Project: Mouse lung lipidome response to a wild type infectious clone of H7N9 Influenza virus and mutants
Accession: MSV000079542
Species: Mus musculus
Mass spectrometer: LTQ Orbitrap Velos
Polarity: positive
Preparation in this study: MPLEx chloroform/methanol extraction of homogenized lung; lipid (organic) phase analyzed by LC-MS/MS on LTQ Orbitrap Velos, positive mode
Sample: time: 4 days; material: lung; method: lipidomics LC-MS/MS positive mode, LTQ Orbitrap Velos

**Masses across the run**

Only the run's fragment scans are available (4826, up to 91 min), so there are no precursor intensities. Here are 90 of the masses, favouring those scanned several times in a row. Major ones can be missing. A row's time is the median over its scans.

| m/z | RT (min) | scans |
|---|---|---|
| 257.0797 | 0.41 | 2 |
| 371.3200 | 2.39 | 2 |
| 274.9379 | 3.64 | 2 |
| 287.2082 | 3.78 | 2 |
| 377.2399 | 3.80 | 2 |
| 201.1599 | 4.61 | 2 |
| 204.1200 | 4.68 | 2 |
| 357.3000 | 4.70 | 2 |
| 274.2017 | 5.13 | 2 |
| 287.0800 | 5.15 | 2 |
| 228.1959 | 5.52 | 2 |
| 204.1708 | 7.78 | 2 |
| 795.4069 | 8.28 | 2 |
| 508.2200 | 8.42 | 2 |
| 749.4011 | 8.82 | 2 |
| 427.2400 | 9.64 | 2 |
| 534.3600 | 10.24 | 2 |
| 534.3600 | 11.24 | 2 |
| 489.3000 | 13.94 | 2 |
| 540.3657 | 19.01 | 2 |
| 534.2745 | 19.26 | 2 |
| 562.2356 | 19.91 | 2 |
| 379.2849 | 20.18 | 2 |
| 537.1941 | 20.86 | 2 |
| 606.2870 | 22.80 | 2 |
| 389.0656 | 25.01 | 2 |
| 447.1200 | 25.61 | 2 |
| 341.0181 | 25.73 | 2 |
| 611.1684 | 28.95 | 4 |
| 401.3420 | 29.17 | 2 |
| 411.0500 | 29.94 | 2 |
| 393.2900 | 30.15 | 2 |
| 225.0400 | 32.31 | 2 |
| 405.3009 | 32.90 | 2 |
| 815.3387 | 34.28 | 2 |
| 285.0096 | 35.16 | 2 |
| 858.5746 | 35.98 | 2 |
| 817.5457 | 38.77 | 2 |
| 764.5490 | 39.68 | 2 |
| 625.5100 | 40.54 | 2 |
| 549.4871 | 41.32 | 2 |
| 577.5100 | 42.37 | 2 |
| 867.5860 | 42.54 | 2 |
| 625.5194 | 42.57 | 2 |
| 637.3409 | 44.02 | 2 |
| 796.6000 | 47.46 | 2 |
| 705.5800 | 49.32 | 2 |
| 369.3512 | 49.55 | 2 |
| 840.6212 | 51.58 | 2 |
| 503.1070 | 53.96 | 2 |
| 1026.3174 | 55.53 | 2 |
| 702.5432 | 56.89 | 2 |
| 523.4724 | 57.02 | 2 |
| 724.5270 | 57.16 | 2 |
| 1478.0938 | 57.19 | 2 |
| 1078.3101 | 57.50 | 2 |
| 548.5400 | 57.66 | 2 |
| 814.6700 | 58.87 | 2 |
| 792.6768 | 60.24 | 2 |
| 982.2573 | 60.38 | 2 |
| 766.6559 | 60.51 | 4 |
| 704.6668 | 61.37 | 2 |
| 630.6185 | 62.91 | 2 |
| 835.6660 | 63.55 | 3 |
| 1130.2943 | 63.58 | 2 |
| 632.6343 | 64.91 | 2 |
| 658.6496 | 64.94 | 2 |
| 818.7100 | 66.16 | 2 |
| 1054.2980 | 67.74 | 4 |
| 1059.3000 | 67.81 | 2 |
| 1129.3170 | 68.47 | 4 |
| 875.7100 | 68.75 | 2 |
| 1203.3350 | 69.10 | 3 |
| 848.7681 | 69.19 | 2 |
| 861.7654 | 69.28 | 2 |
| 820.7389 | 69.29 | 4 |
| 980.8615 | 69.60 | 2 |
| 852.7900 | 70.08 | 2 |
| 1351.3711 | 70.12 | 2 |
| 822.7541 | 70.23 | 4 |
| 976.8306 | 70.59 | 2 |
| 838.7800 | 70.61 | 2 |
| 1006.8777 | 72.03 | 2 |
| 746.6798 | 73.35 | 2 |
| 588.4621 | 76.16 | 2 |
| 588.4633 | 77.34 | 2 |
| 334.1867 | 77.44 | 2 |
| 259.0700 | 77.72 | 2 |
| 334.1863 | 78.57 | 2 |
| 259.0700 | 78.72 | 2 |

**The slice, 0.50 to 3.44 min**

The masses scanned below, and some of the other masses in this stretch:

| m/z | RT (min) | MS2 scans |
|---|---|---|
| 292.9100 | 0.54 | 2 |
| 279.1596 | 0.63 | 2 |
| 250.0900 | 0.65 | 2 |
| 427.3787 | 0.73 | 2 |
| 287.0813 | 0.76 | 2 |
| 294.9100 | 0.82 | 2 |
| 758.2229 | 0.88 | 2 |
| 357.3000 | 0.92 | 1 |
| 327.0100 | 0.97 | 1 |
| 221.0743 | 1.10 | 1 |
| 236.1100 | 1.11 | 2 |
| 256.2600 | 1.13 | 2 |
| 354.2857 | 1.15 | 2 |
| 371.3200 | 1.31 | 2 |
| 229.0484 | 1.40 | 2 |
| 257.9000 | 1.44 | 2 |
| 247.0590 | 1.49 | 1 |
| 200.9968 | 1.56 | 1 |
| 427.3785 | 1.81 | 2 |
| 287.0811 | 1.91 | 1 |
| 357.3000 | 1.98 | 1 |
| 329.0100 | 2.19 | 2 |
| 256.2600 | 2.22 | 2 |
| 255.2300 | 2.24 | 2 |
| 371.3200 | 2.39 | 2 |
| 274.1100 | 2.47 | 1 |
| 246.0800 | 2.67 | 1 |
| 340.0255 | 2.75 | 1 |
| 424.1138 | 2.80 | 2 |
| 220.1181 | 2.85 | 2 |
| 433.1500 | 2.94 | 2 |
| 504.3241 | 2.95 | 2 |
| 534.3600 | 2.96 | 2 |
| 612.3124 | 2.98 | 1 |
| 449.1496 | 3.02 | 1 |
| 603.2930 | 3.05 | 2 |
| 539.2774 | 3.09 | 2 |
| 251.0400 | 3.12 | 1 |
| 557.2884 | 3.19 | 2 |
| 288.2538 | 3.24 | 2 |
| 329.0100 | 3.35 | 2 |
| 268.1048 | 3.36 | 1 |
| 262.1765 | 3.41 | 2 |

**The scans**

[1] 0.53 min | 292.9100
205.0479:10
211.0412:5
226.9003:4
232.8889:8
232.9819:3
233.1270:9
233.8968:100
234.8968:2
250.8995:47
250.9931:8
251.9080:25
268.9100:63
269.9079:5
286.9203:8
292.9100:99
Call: Likely inorganic or metal-containing ion. Confidence 0.80.

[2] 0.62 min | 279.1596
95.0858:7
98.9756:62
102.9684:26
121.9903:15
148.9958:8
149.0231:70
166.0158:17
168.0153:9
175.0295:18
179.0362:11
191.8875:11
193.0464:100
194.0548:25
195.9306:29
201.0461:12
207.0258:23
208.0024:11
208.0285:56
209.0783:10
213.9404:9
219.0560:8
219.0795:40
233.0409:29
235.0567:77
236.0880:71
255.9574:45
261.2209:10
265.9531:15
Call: The ion is C16H23O4+. A better scan would help confirm this.

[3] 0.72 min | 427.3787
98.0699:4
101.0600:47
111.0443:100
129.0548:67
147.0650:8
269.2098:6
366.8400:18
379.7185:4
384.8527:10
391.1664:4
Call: Likely formula C26H50O4 ([M+H]+, ion C26H51O4+). Confidence 0.99.
Peaks: m/z 101.0600 C5H9O2+; m/z 111.0443 C6H7O2+; m/z 129.0548 C6H9O3+; m/z 147.0650 C6H11O4+
Chance of each structure for C26H50O4 [M+H]+: bis(8-methylnonyl) hexanedioate, CC(C)CCCCCCCOC(=O)CCCCC(=O)OCCCCCCCC(C)C 0.21; didecyl hexanedioate, CCCCCCCCCCOC(=O)CCCCC(=O)OCCCCCCCCCC 0.08; bis(5-methyl-2-propan-2-ylhexyl) hexanedioate, CC(C)CCC(COC(=O)CCCCC(=O)OCC(CCC(C)C)C(C)C)C(C)C 0.03; not listed 0.68

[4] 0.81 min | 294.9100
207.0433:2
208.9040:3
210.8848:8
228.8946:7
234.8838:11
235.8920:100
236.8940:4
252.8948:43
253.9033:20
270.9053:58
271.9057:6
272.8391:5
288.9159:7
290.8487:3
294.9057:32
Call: Likely inorganic or metal-containing ion. Confidence 0.80.

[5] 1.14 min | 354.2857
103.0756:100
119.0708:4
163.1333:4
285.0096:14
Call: Tentative composition C17H40NO6+. Confidence 0.68.
Peaks: m/z 103.0756 C5H11O2+; m/z 119.0708 C5H11O3+
Chance of each structure for C17H36O6 [M+NH4]+: CCCCOCCOCCOCOCCOCCOCCCC 0.50; not listed 0.50

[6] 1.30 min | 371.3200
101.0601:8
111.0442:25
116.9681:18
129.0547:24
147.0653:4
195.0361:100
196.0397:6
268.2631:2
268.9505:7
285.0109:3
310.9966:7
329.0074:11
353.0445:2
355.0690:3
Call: By mass alone: 111.0442 C6H7O2+, 101.0601 C5H9O2+.

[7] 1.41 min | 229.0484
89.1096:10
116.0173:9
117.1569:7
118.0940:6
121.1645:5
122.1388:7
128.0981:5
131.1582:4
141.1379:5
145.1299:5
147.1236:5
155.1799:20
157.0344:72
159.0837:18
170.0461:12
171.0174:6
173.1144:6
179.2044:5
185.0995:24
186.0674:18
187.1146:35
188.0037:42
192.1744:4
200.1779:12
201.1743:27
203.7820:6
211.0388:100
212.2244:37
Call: Precursor loses H2O to 211.0388.

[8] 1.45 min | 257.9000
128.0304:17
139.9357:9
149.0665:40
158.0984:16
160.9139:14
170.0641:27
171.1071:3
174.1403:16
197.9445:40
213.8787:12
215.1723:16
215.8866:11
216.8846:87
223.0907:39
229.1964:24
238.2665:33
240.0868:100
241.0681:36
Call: Likely inorganic or metal-containing ion. A better scan would help confirm this. Confidence 0.78.

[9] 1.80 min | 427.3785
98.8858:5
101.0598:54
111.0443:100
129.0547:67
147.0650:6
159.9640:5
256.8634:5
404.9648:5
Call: Likely formula C26H50O4 ([M+H]+, ion C26H51O4+). Confidence 0.99.
Peaks: m/z 101.0598 C5H9O2+; m/z 111.0443 C6H7O2+; m/z 129.0547 C6H9O3+; m/z 147.0650 C6H11O4+
Chance of each structure for C26H50O4 [M+H]+: bis(8-methylnonyl) hexanedioate, CC(C)CCCCCCCOC(=O)CCCCC(=O)OCCCCCCCC(C)C 0.21; didecyl hexanedioate, CCCCCCCCCCOC(=O)CCCCC(=O)OCCCCCCCCCC 0.08; bis(5-methyl-2-propan-2-ylhexyl) hexanedioate, CC(C)CCC(COC(=O)CCCCC(=O)OCC(CCC(C)C)C(C)C)C(C)C 0.03; not listed 0.68

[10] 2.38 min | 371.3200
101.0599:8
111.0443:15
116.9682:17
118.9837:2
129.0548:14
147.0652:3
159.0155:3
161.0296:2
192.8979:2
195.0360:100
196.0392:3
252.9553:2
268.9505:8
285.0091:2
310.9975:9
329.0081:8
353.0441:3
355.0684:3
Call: By mass alone: 129.0548 C6H9O3+, 111.0443 C6H7O2+, 101.0599 C5H9O2+.

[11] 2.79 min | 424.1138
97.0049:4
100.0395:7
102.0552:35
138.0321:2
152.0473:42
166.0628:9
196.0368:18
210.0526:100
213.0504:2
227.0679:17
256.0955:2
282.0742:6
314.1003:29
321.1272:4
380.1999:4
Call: Candidate ion formulas, none certain: C20H23ClNO7+, score 0.10. By mass alone: 102.0552 C4H8NO2+, 100.0395 C4H6NO2+.

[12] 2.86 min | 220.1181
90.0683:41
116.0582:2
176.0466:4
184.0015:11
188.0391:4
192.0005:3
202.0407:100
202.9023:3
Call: The ion is C9H18NO5+. A better scan would help confirm this. Much of the strong signal is not assigned to this ion.

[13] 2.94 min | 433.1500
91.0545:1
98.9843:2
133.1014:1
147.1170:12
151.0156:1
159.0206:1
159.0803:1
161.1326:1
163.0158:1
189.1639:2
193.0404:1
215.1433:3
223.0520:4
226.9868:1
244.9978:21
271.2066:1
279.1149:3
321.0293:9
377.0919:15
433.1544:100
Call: By mass alone: 161.1326 C12H17+, 147.1170 C11H15+.

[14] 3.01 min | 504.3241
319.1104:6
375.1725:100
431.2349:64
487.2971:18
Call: Tentative composition C29H47NO4P+. Confidence 0.59.
Peaks: m/z 319.1104 C17H20O4P+ (loss of C12H27N); m/z 375.1725 C21H28O4P+ (loss of C8H19N); m/z 431.2349 C25H36O4P+ (loss of C4H11N); m/z 487.2971 C29H44O4P+ (loss of NH3)
Chance of each structure for C29H43O4P [M+NH4]+: CC(C)(C)c1cc2c(c(C(C)(C)C)c1)OP(=O)(O)Oc1c(cc(C(C)(C)C)cc1C(C)(C)C)C2 0.29; not listed 0.71

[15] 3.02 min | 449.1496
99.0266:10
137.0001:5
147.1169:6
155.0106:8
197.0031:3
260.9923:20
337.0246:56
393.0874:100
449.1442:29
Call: Tentative composition C19H31O8P2+. A better scan would help confirm this. Confidence 0.68.
Peaks: m/z 137.0001 C3H6O4P+; m/z 147.1169 C11H15+; m/z 155.0106 C3H8O5P+; m/z 260.9923 C5H11O8P2+ (loss of C14H20); m/z 337.0246 C11H15O8P2+ (loss of C8H16); m/z 393.0874 C15H23O8P2+ (loss of C4H8)
Chance of each structure for C19H30O8P2 [M+H]+: CC(C)(C)c1ccc(OP2(=O)OCC3(COP(=O)(O)OC3)CO2)c(C(C)(C)C)c1 0.32; not listed 0.68

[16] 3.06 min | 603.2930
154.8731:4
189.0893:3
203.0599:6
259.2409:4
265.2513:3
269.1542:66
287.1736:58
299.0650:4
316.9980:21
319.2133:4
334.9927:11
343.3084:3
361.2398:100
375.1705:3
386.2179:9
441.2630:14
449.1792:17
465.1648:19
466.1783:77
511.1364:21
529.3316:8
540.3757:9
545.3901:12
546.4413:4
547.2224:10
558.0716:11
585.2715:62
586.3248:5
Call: Tentative composition C29H48O11P+. A better scan would help confirm this. Much of the strong signal is not assigned to this ion.

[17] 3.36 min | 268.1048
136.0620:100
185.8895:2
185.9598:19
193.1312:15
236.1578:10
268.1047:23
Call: Tentative composition C10H14N5O4+. Confidence 0.62.
Peaks: m/z 136.0620 C5H6N5+ (loss of C5H8O4); m/z 268.1047 C10H14N5O4+ (precursor)
Chance of each structure for C10H13N5O4 [M+H]+: Adenosine, Nc1ncnc2c1ncn2C1OC(CO)C(O)C1O 0.15; not listed 0.85

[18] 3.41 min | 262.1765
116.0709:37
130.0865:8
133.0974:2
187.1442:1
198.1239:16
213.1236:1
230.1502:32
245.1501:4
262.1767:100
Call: Likely formula C11H23N3O4 ([M+H]+, ion C11H24N3O4+). Confidence 0.88.
Peaks: m/z 116.0709 C5H10NO2+ (loss of C6H14N2O2); m/z 130.0865 C6H12NO2+ (loss of C5H12N2O2); m/z 133.0974 C5H13N2O2+ (loss of C6H11NO2); m/z 198.1239 C9H16N3O2+; m/z 230.1502 C10H20N3O3+ (loss of CH4O); m/z 245.1501 C11H21N2O4+ (loss of NH3); m/z 262.1767 C11H24N3O4+ (precursor)
Chance of each structure for C11H23N3O4 [M+H]+: COC(=O)NCCCCNCCCNC(=O)OC (in silico) 0.22; not listed 0.78

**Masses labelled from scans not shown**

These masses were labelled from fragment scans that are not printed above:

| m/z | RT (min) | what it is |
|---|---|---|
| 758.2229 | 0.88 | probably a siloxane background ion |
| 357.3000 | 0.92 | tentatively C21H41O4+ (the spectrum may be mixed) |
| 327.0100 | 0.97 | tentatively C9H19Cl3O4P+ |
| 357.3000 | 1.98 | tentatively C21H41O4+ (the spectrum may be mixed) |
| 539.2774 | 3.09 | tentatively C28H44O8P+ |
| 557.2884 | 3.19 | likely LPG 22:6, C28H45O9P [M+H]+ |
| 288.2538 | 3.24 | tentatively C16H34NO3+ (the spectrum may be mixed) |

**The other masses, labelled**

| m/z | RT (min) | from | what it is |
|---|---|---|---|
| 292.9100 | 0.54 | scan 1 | probably an inorganic or metal-containing ion |
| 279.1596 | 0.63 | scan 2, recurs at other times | probably C16H23O4+ (perhaps background, or a peak's tail) |
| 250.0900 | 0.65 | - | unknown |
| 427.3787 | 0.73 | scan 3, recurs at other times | probably C26H50O4 [M+H]+ (perhaps background, or a peak's tail) |
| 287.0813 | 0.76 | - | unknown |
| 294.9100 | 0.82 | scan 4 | probably an inorganic or metal-containing ion |
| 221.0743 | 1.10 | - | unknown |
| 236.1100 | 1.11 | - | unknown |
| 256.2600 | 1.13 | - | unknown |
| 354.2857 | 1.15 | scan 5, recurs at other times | tentatively C17H40NO6+ (perhaps background, or a peak's tail) |
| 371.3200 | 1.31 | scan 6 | unknown |
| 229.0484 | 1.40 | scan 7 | unknown |
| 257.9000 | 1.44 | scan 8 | probably an inorganic or metal-containing ion |
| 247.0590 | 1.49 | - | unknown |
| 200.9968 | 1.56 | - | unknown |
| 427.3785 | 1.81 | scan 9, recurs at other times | probably C26H50O4 [M+H]+ (perhaps background, or a peak's tail) |
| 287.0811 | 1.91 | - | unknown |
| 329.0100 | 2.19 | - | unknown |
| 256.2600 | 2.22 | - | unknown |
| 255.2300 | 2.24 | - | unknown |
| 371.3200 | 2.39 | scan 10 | unknown |
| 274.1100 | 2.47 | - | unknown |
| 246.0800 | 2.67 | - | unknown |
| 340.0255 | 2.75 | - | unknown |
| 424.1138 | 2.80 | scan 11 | unknown |
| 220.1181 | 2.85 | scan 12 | probably C9H18NO5+ (the spectrum may be mixed) |
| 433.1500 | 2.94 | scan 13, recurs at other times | unknown (perhaps background, or a peak's tail) |
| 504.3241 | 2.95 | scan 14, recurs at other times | tentatively C29H47NO4P+ (perhaps background, or a peak's tail) |
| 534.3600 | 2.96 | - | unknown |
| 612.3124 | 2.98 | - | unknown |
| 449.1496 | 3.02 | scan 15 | tentatively C19H31O8P2+ |
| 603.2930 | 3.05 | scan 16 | tentatively C29H48O11P+ (the spectrum may be mixed) |
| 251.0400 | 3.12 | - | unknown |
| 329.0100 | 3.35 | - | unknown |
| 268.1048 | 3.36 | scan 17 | tentatively C10H14N5O4+ |
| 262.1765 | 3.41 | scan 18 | probably C11H23N3O4 [M+H]+ |